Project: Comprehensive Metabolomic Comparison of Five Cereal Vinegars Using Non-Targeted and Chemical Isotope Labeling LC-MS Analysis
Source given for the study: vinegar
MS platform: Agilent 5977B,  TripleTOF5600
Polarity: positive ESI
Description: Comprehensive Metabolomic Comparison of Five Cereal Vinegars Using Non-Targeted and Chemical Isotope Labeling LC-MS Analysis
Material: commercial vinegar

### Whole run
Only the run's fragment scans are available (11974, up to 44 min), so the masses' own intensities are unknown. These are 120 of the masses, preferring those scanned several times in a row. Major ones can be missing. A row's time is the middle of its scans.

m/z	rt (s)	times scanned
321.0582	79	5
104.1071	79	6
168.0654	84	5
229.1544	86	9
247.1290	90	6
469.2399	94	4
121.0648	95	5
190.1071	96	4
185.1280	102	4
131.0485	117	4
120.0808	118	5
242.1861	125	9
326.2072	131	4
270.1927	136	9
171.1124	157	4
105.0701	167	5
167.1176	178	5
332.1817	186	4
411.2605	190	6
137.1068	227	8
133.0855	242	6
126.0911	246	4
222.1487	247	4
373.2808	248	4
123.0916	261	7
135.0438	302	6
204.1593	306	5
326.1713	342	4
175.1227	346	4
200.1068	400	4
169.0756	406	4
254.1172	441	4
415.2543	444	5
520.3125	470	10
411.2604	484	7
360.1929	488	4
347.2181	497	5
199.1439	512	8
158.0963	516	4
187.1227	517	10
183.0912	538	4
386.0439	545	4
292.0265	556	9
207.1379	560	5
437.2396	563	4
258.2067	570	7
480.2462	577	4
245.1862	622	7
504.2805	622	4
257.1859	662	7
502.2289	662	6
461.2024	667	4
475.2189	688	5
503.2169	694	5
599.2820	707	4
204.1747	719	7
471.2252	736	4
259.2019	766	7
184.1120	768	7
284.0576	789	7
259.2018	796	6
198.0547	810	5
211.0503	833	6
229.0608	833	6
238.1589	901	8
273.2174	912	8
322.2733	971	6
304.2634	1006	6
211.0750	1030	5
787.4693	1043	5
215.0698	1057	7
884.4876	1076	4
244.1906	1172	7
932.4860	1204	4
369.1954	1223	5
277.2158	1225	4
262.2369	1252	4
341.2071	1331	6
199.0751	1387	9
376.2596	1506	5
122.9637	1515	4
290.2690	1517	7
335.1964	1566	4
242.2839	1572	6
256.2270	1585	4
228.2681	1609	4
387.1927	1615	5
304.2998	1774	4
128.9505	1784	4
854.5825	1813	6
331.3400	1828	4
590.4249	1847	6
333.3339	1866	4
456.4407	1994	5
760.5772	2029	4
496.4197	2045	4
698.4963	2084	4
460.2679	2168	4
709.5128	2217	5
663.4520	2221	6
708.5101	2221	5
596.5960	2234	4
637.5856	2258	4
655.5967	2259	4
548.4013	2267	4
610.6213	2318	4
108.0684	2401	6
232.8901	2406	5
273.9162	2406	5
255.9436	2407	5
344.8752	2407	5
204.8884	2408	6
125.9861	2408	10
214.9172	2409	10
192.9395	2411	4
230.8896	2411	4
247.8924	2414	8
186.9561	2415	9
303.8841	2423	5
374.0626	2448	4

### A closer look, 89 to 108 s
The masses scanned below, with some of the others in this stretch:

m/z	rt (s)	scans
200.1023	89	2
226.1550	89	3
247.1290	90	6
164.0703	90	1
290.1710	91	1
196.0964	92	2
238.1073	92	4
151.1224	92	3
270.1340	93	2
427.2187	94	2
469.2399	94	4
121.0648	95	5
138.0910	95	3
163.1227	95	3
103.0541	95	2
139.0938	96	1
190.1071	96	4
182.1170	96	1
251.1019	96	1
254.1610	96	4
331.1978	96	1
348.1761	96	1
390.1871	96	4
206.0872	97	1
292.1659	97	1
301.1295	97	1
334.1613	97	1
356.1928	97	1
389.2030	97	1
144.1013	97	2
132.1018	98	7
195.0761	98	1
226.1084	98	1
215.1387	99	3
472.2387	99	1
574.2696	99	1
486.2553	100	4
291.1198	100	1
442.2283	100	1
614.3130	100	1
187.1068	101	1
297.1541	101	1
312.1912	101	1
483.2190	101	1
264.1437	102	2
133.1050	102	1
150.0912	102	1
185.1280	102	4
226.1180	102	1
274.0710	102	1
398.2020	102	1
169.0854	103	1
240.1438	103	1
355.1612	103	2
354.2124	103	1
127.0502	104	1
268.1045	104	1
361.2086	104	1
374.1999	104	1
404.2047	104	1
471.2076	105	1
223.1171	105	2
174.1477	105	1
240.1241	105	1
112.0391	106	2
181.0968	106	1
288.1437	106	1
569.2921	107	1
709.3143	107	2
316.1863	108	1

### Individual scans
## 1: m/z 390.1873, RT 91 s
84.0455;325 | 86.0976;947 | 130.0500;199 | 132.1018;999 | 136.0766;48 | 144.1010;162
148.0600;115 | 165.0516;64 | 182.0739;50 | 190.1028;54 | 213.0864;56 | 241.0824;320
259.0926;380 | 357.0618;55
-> C16H28N3O8+; most likely C16H27N3O8 as [M+H]+. No structure assigned. Estimated probability 0.96.
Candidates for C16H27N3O8 [M+H]+, with the chance of each: Glu-Glu-Ile, CCC(C)C(NC(=O)C(CCC(=O)O)NC(=O)C(N)CCC(=O)O)C(=O)O, p=0.30 | Glu-Glu-Leu, CC(C)CC(NC(=O)C(CCC(=O)O)NC(=O)C(N)CCC(=O)O)C(=O)O, p=0.10 | Glu-Ile-Glu, CCC(C)C(NC(=O)C(N)CCC(=O)O)C(=O)NC(CCC(=O)O)C(=O)O, p=0.03 | not listed, p=0.57
Peaks: 259.0926: C10H15N2O6+ | 241.0824: C10H13N2O5+ | 213.0864: C9H13N2O4+ | 165.0516: C4H9N2O5+ | 148.0600: C5H10NO4+ | 144.1010: C7H14NO2+ | 136.0766: C8H10NO+ | 132.1018: C6H14NO2+ | 130.0500: C5H8NO3+ | 86.0976: C5H12N+ | 84.0455: C4H6NO+

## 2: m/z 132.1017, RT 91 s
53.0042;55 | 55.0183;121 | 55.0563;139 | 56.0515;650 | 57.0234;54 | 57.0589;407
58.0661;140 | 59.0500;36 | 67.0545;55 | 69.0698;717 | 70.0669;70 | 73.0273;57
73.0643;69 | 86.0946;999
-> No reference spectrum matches. No confident formula. Low-mass fragments fit 69.0698 C5H9+, 58.0661 C3H8N+.

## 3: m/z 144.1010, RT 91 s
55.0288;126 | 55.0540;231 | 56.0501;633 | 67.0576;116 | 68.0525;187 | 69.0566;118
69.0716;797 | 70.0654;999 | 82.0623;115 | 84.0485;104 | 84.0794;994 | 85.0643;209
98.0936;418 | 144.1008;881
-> The ion is C7H14NO2+. May be an in-source fragment.

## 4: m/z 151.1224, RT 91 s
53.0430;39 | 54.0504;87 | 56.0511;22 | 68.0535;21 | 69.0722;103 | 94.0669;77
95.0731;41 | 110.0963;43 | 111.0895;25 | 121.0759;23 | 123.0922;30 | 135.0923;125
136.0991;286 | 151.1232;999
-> Tentatively 2-ethyl-3,5,6-trimethylpyrazine, CCc1nc(C)c(C)nc1C or a related isomer (C9H14N2, [M+H]+). Estimated probability 0.51.
Candidates for C9H14N2 [M+H]+, with the chance of each: 2-ethyl-3,5,6-trimethylpyrazine, CCc1nc(C)c(C)nc1C, p=0.23 | not listed, p=0.77
Peaks: 151.1232: precursor | 136.0991: C8H12N2+• | 135.0923: C8H11N2+ loss of CH4 | 123.0922: C7H11N2+ loss of C2H4 | 121.0759: C7H9N2+ loss of C2H6 | 110.0963: C7H12N+ loss of C2H3N

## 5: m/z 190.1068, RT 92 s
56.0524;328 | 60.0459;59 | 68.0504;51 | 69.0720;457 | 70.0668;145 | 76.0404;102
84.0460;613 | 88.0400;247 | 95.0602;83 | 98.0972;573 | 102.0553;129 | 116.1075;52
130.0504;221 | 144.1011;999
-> The ion is C8H16NO4+. Estimated probability 1.00. Class: Carboxylic acids and derivatives.
Peaks: 144.1011: C7H14NO2+ loss of CH2O2 | 130.0504: C5H8NO3+ loss of C3H8O | 116.1075: C6H14NO+ loss of C2H2O3 | 102.0553: C4H8NO2+ loss of C4H8O2 | 98.0972: C6H12N+ loss of C2H4O4 | 88.0400: C3H6NO2+ | 76.0404: C2H6NO2+ | 68.0504: C4H6N+

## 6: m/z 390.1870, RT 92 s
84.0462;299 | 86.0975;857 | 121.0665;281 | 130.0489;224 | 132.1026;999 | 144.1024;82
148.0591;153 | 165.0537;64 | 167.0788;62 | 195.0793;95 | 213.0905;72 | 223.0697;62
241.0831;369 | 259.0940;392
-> C16H28N3O8+; most likely C16H27N3O8 as [M+H]+. No structure assigned. Estimated probability 0.95.
Candidates for C16H27N3O8 [M+H]+, with the chance of each: Glu-Glu-Ile, CCC(C)C(NC(=O)C(CCC(=O)O)NC(=O)C(N)CCC(=O)O)C(=O)O, p=0.30 | Glu-Glu-Leu, CC(C)CC(NC(=O)C(CCC(=O)O)NC(=O)C(N)CCC(=O)O)C(=O)O, p=0.10 | Glu-Ile-Glu, CCC(C)C(NC(=O)C(N)CCC(=O)O)C(=O)NC(CCC(=O)O)C(=O)O, p=0.03 | not listed, p=0.57
Peaks: 259.0940: C10H15N2O6+ | 241.0831: C10H13N2O5+ | 213.0905: C14H13O2+ | 144.1024: C7H14NO2+ | 132.1026: C6H14NO2+ | 86.0975: C5H12N+

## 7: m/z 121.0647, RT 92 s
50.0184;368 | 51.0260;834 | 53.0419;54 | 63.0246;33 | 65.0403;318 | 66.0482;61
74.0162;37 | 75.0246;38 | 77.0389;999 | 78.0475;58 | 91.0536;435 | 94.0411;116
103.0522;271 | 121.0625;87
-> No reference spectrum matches. No confident formula. Losses from the precursor: CH2O to 91.0536. Low-mass fragments fit 77.0389 C6H5+.

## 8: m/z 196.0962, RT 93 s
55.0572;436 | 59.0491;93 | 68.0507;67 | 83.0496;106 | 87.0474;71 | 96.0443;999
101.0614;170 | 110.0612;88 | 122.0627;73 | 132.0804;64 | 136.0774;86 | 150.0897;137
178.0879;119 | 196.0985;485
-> Tentative composition C10H14NO3+. The call may need more than this one scan. Estimated probability 0.83.
Candidates for C10H13NO3 [M+H]+, with the chance of each: 5-(4-oxo-1-pyridinyl)pentanoic acid, O=C(O)CCCCn1ccc(=O)cc1, p=0.10 | not listed, p=0.90
Peaks: 196.0985: precursor | 132.0804: C9H10N+ loss of CH2O2 + H2O | 110.0612: C6H8NO+ loss of C4H6O2 | 96.0443: C5H6NO+ | 83.0496: C5H7O+ | 68.0507: C4H6N+ | 59.0491: C3H7O+

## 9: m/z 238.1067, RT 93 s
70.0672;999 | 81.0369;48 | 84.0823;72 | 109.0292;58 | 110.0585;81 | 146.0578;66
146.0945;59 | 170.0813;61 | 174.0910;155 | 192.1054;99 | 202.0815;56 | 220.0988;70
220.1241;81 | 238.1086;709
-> Tentative composition C12H16NO4+. A better scan would help confirm this. Some main peaks are unassigned, so the spectrum may be mixed.

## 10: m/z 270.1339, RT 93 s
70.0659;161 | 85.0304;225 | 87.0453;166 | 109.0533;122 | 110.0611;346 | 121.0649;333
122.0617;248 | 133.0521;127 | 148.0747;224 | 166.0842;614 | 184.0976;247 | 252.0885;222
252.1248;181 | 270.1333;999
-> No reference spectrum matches. Formula candidates: C13H20NO5+ 0.85. Top candidate: [M+H]+ of C13H19NO5. If C13H20NO5+: fragments: 252.1248 C13H18NO4+, 184.0976 C9H14NO3+, 121.0649 C8H9O+, 110.0611 C6H8NO+, 87.0453 C4H7O2+, 70.0659 C4H8N+. Losses from the precursor: H2O to 252.1248.

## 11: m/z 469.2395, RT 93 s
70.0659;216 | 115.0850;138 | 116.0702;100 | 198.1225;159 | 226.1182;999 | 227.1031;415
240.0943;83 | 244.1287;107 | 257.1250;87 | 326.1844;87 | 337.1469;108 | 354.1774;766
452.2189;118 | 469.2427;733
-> C20H33N6O7+; most likely C20H32N6O7 as [M+H]+. No structure assigned. Estimated probability 1.00. Class: Polypeptides.
Candidates for C20H32N6O7 [M+H]+, with the chance of each: NC(=O)CCC(NC(=O)C1CCCN1)C(=O)NC(CCC(N)=O)C(=O)N1CCCC1C(=O)O (in silico), p=0.16 | not listed, p=0.84
Peaks: 469.2427: precursor | 354.1774: C15H24N5O5+ | 337.1469: C10H21N6O7+ | 257.1250: C10H17N4O4+ | 244.1287: C10H18N3O4+ | 240.0943: C5H14N5O6+ | 226.1182: C10H16N3O3+ | 198.1225: C7H14N6O+• | 116.0702: C5H10NO2+ | 70.0659: C4H8N+

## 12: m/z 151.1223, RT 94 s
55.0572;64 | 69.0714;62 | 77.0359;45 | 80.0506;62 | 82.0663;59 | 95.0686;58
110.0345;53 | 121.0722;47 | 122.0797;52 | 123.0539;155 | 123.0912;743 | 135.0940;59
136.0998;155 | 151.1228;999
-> The ion is C9H15N2+. Estimated probability 0.98.
Peaks: 151.1228: precursor | 136.0998: C8H12N2+• | 123.0912: C7H11N2+ loss of C2H4 | 82.0663: C5H8N+ loss of C4H7N | 80.0506: C5H6N+ loss of C4H9N

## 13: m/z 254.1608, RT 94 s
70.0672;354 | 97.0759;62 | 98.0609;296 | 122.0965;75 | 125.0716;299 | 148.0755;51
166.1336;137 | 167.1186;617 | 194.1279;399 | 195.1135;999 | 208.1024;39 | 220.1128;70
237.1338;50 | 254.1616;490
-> Tentatively Verpacamide A, NC(N)=NCCCC1NC(=O)C2CCCN2C1=O or a related isomer (C11H19N5O2, [M+H]+). Estimated probability 0.56. Class: Carboxylic acids and derivatives.
Peaks: 254.1616: precursor | 237.1338: C11H17N4O2+ loss of NH3 | 195.1135: C10H15N2O2+ loss of CH5N3 | 194.1279: C10H16N3O+ loss of CH4N2O | 167.1186: C9H15N2O+ loss of C2H5N3O | 166.1336: C9H16N3+ loss of C2H4N2O2 | 148.0755: C9H10NO+ | 125.0716: C6H9N2O+ | 122.0965: C8H12N+ | 98.0609: C5H8NO+ | 97.0759: C5H9N2+

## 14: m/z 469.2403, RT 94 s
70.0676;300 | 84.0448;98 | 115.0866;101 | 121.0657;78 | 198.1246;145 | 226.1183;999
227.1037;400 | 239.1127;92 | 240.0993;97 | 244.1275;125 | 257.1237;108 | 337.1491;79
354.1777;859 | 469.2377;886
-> C20H33N6O7+; most likely C20H32N6O7 as [M+H]+. No structure assigned. Estimated probability 0.99. Class: Polypeptides.
Candidates for C20H32N6O7 [M+H]+, with the chance of each: NC(=O)CCC(NC(=O)C1CCCN1)C(=O)NC(CCC(N)=O)C(=O)N1CCCC1C(=O)O (in silico), p=0.16 | not listed, p=0.84
Peaks: 469.2377: precursor | 354.1777: C15H24N5O5+ | 257.1237: C10H17N4O4+ | 244.1275: C8H16N6O3+• | 240.0993: C10H14N3O4+ | 226.1183: C10H16N3O3+ | 198.1246: C9H16N3O2+ | 121.0657: C8H9O+ | 115.0866: C5H11N2O+ | 84.0448: C4H6NO+

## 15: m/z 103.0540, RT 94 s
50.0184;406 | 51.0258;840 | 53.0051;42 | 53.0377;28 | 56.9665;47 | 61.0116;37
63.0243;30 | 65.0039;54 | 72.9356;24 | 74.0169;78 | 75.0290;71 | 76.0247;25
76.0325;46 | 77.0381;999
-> The ion is C8H7+. This ion alone may not settle the call. Some main peaks are unassigned, so the spectrum may be mixed.

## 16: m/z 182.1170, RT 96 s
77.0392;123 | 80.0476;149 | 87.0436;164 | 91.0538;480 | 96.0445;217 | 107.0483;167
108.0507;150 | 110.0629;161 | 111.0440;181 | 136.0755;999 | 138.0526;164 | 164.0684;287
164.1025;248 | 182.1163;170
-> C10H16NO2+; most likely C10H15NO2 as [M+H]+. No structure assigned. Estimated probability 0.93.
Candidates for C10H15NO2 [M+H]+, with the chance of each: Etilefrine, CCNCC(O)c1cccc(O)c1, p=0.24 | Chrysogedone A, CCCC(O)c1ccc(O)nc1C, p=0.07 | not listed, p=0.69
Peaks: 182.1163: precursor | 136.0755: C8H10NO+ loss of C2H6O | 111.0440: C6H7O2+ loss of C4H9N | 107.0483: C7H7O+ loss of C3H9NO | 96.0445: C5H6NO+ loss of C5H10O | 91.0538: C7H7+ loss of C3H9NO2 | 87.0436: C4H7O2+ loss of C6H9N | 77.0392: C6H5+

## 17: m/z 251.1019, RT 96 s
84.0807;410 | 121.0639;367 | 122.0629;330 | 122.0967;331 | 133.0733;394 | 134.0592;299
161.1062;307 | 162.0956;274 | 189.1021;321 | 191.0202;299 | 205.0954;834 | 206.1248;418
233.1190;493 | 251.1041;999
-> C12H15N2O4+; most likely C12H14N2O4 as [M+H]+. No structure assigned.

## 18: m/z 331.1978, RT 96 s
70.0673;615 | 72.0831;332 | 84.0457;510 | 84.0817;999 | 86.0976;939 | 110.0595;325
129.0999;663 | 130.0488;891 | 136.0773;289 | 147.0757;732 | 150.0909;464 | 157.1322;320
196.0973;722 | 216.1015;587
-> Tentative composition C14H27N4O5+. The call may need more than this one scan. Estimated probability 0.72.
Peaks: 216.1015: C13H14NO2+ | 196.0973: C10H14NO3+ | 150.0909: C9H12NO+ | 147.0757: C5H11N2O3+ | 110.0595: C6H8NO+ | 86.0976: C5H12N+ | 84.0817: C5H10N+

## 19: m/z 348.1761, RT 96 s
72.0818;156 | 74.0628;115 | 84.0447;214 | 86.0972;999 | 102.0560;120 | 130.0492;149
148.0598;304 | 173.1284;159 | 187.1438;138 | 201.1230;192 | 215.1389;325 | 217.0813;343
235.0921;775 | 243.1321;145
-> C14H26N3O7+; most likely C14H25N3O7 as [M+H]+. No structure assigned. Estimated probability 0.95. Class: Polypeptides.
Candidates for C14H25N3O7 [M+H]+, with the chance of each: Ile-Thr-Asp, CCC(C)C(N)C(=O)NC(C(=O)NC(CC(=O)O)C(=O)O)C(C)O, p=0.10 | Leu-Thr-Asp, CC(C)CC(N)C(=O)NC(C(=O)NC(CC(=O)O)C(=O)O)C(C)O, p=0.07 | not listed, p=0.83
Peaks: 235.0921: C8H15N2O6+ | 217.0813: C8H13N2O5+ | 215.1389: C10H19N2O3+ | 201.1230: C9H17N2O3+ | 187.1438: C9H19N2O2+ | 173.1284: C8H17N2O2+ | 148.0598: C5H10NO4+ | 130.0492: C5H8NO3+ | 102.0560: C4H8NO2+ | 86.0972: C5H12N+ | 84.0447: C4H6NO+ | 72.0818: C4H10N+

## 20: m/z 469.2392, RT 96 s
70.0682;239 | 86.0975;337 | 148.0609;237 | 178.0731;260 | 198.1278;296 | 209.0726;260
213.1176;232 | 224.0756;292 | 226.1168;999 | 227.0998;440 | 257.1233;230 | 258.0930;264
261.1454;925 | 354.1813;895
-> C20H33N6O7+; most likely C20H32N6O7 as [M+H]+. No structure assigned. Estimated probability 0.91. Class: Polypeptides. A better scan would help confirm this.
Candidates for C20H32N6O7 [M+H]+, with the chance of each: NC(=O)CCC(NC(=O)C1CCCN1)C(=O)NC(CCC(N)=O)C(=O)N1CCCC1C(=O)O (in silico), p=0.15 | not listed, p=0.85
Peaks: 257.1233: C10H17N4O4+ | 227.0998: C5H15N4O6+ | 209.0726: C13H9N2O+ | 198.1278: C14H16N+ | 178.0731: C7H8N5O+ | 86.0975: C5H12N+

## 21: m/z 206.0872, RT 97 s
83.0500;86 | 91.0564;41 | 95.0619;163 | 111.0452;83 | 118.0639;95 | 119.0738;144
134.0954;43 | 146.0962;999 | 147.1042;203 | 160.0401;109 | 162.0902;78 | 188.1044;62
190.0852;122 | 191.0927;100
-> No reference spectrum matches. No confident formula. Low-mass fragments fit 146.0962 C10H12N+, 83.0500 C5H7O+.

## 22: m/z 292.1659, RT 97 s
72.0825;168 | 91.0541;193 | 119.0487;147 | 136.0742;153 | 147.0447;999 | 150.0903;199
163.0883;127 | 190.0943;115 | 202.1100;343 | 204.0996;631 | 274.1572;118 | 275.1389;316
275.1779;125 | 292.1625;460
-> C15H22N3O3+; most likely C15H21N3O3 as [M+H]+. No structure assigned. Estimated probability 0.80.
Peaks: 275.1389: C15H19N2O3+ loss of NH3 | 274.1572: C15H20N3O2+ loss of H2O | 202.1100: C12H14N2O+• | 147.0447: C9H7O2+ | 119.0487: C8H7O+ | 91.0541: C7H7+

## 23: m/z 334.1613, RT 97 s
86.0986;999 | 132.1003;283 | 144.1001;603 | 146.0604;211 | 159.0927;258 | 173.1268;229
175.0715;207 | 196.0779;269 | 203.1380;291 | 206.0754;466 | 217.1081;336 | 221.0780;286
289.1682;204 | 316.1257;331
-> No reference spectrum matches. No confident formula.

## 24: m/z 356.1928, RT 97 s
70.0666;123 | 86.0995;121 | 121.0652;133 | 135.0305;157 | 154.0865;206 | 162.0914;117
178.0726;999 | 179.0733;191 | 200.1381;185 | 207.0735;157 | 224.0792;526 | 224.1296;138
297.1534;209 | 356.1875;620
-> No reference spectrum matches. No confident formula.

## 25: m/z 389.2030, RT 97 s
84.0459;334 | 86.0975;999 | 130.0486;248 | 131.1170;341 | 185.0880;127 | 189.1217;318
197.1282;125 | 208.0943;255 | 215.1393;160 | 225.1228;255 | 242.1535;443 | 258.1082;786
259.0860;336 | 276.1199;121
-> C16H29N4O7+; most likely C16H28N4O7 as [M+H]+. No structure assigned. Estimated probability 0.94.
Candidates for C16H28N4O7 [M+H]+, with the chance of each: Ile-Gln-Glu, CCC(C)C(N)C(=O)NC(CCC(N)=O)C(=O)NC(CCC(=O)O)C(=O)O, p=0.17 | Leu-Gln-Glu, CC(C)CC(N)C(=O)NC(CCC(N)=O)C(=O)NC(CCC(=O)O)C(=O)O, p=0.11 | not listed, p=0.72
Peaks: 276.1199: C10H18N3O6+ | 259.0860: C14H13NO4+• | 258.1082: C10H16N3O5+ | 242.1535: C14H18N4+• | 225.1228: C11H17N2O3+ | 215.1393: C10H19N2O3+ | 197.1282: C10H17N2O2+ | 131.1170: C6H15N2O+ | 86.0975: C5H12N+

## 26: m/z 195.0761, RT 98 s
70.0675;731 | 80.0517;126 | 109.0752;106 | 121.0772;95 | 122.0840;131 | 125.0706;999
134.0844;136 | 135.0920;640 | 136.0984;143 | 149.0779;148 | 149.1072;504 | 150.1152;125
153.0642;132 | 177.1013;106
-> Tentative composition C9H11N2O3+. The call may need more than this one scan.

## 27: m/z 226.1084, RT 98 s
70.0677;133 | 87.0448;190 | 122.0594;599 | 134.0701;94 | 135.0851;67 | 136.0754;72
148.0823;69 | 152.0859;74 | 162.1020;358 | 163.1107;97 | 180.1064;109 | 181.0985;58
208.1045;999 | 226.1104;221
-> Tentative composition C11H16NO4+. The call may need more than this one scan. Some main peaks are unassigned, so the spectrum may be mixed.

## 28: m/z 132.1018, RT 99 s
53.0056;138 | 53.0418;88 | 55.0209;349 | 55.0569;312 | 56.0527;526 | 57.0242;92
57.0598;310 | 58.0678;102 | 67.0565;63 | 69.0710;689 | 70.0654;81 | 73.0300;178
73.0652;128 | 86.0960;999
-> Tentative composition C6H14NO2+. The call may need more than this one scan. Some main peaks are unassigned, so the spectrum may be mixed.

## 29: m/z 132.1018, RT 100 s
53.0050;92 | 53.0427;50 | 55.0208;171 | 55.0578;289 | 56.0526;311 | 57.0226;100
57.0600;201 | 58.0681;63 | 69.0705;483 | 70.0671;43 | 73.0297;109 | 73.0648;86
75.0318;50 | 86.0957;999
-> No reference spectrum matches. No confident formula. Losses from the precursor: CH2O2 to 86.0957, C3H9N to 73.0297. Low-mass fragments fit 86.0957 C5H12N+, 73.0297 C3H5O2+, 69.0705 C5H9+.

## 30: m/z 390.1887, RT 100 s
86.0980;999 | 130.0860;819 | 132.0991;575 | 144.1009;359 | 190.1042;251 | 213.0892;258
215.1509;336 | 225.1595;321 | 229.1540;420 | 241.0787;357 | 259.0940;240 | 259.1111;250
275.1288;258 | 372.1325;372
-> Tentative composition C16H28N3O8+. A better scan would help confirm this.

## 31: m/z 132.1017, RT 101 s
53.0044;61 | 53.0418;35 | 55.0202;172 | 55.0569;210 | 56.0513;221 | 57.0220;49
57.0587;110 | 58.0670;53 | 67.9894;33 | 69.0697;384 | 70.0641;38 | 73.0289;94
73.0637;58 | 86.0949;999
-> Tentative composition C6H14NO2+. The call may need more than this one scan.

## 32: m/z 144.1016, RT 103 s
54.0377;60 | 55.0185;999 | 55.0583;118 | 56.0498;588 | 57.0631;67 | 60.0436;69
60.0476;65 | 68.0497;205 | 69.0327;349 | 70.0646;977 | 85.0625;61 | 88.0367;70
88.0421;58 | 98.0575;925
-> The ion is C7H14NO2+. Estimated probability 1.00.
Peaks: 70.0646: C4H8N+ loss of C3H6O2 | 69.0327: C4H5O+ loss of C3H9NO | 68.0497: C4H6N+ loss of C3H8O2 | 60.0436: C2H6NO+ loss of C5H8O | 56.0498: C3H6N+ loss of C4H8O2 | 55.0185: C3H3O+ loss of C4H11NO

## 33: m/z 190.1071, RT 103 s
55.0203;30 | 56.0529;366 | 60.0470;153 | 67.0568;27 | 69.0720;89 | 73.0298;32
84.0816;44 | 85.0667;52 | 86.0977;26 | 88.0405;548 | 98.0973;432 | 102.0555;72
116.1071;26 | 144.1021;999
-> The ion is C8H16NO4+. Estimated probability 1.00. Class: Carboxylic acids and derivatives.
Peaks: 144.1021: C7H14NO2+ loss of CH2O2 | 102.0555: C4H8NO2+ loss of C4H8O2 | 98.0973: C6H12N+ loss of C2H4O4 | 88.0405: C3H6NO2+ | 84.0816: C5H10N+

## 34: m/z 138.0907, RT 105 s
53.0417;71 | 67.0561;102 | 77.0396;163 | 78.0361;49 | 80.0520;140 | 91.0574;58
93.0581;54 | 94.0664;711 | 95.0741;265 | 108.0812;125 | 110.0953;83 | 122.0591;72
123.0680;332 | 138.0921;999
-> The ion is C8H12NO+. Estimated probability 1.00.
Peaks: 138.0921: precursor | 123.0680: C7H9NO+• | 122.0591: C7H8NO+ loss of CH4 | 108.0812: C7H10N+ loss of CH2O | 94.0664: C6H8N+ loss of C2H4O | 77.0396: C6H5+ loss of C2H7NO

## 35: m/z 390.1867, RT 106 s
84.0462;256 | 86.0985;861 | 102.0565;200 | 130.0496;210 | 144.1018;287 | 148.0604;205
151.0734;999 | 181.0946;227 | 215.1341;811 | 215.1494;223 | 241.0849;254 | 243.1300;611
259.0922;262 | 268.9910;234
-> Tentative composition C16H28N3O8+.

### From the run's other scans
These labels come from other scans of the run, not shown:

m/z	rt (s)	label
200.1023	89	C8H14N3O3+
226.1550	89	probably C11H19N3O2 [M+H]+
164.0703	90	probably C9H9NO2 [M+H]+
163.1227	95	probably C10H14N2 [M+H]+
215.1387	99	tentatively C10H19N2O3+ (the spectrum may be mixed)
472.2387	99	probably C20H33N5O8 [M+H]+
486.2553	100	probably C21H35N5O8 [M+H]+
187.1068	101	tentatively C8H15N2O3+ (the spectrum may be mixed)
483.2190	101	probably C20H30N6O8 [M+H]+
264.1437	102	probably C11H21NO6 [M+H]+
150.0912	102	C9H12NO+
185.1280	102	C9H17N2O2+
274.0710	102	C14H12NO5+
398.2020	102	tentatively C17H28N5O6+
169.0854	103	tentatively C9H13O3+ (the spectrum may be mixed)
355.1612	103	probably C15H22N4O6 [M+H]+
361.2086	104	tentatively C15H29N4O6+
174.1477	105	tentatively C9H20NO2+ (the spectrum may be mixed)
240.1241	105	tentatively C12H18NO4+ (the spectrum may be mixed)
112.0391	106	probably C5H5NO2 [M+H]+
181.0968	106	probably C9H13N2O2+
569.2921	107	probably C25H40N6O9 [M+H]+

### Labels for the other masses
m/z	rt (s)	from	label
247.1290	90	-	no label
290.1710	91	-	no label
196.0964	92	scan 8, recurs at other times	tentatively C10H14NO3+ (perhaps background, or a peak's tail)
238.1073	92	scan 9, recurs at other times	tentatively C12H16NO4+ (the spectrum may be mixed) (perhaps background, or a peak's tail)
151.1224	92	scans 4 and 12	tentatively 2-ethyl-3,5,6-trimethylpyrazine or an isomer, C9H14N2 [M+H]+
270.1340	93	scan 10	no label
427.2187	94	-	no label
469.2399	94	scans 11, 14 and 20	probably C20H32N6O7 [M+H]+
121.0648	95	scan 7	no label
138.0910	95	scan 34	C8H12NO+
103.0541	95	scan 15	probably C8H7+ (the spectrum may be mixed)
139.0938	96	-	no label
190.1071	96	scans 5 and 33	C8H16NO4+
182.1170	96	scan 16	probably C10H15NO2 [M+H]+
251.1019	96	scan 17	probably C12H14N2O4 [M+H]+
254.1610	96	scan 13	tentatively Verpacamide A or an isomer, C11H19N5O2 [M+H]+
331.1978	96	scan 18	tentatively C14H27N4O5+
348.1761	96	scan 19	probably C14H25N3O7 [M+H]+
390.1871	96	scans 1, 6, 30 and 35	probably C16H27N3O8 [M+H]+
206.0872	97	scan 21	no label
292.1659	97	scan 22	probably C15H21N3O3 [M+H]+
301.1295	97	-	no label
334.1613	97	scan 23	no label
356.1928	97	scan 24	no label
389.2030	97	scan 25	probably C16H28N4O7 [M+H]+
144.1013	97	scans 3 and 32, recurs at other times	probably C7H14NO2+ (perhaps background, or a peak's tail)
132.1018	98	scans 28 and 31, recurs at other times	tentatively C6H14NO2+ (the spectrum may be mixed) (perhaps background, or a peak's tail)
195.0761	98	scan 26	tentatively C9H11N2O3+
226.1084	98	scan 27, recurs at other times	tentatively C11H16NO4+ (the spectrum may be mixed) (perhaps background, or a peak's tail)
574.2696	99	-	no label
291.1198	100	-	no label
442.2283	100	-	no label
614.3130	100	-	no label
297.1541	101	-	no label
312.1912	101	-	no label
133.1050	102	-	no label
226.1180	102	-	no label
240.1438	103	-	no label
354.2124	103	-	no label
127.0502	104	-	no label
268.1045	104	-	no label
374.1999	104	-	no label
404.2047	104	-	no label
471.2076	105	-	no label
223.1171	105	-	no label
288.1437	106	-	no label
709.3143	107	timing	probably [2M+H]+ of the molecule that gives 355.1612 (C15H22N4O6)
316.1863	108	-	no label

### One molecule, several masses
- At 103 s, 2 masses probably come from one molecule, C15H22N4O6: 355.1612 [M+H]+ and 709.3143 [2M+H]+.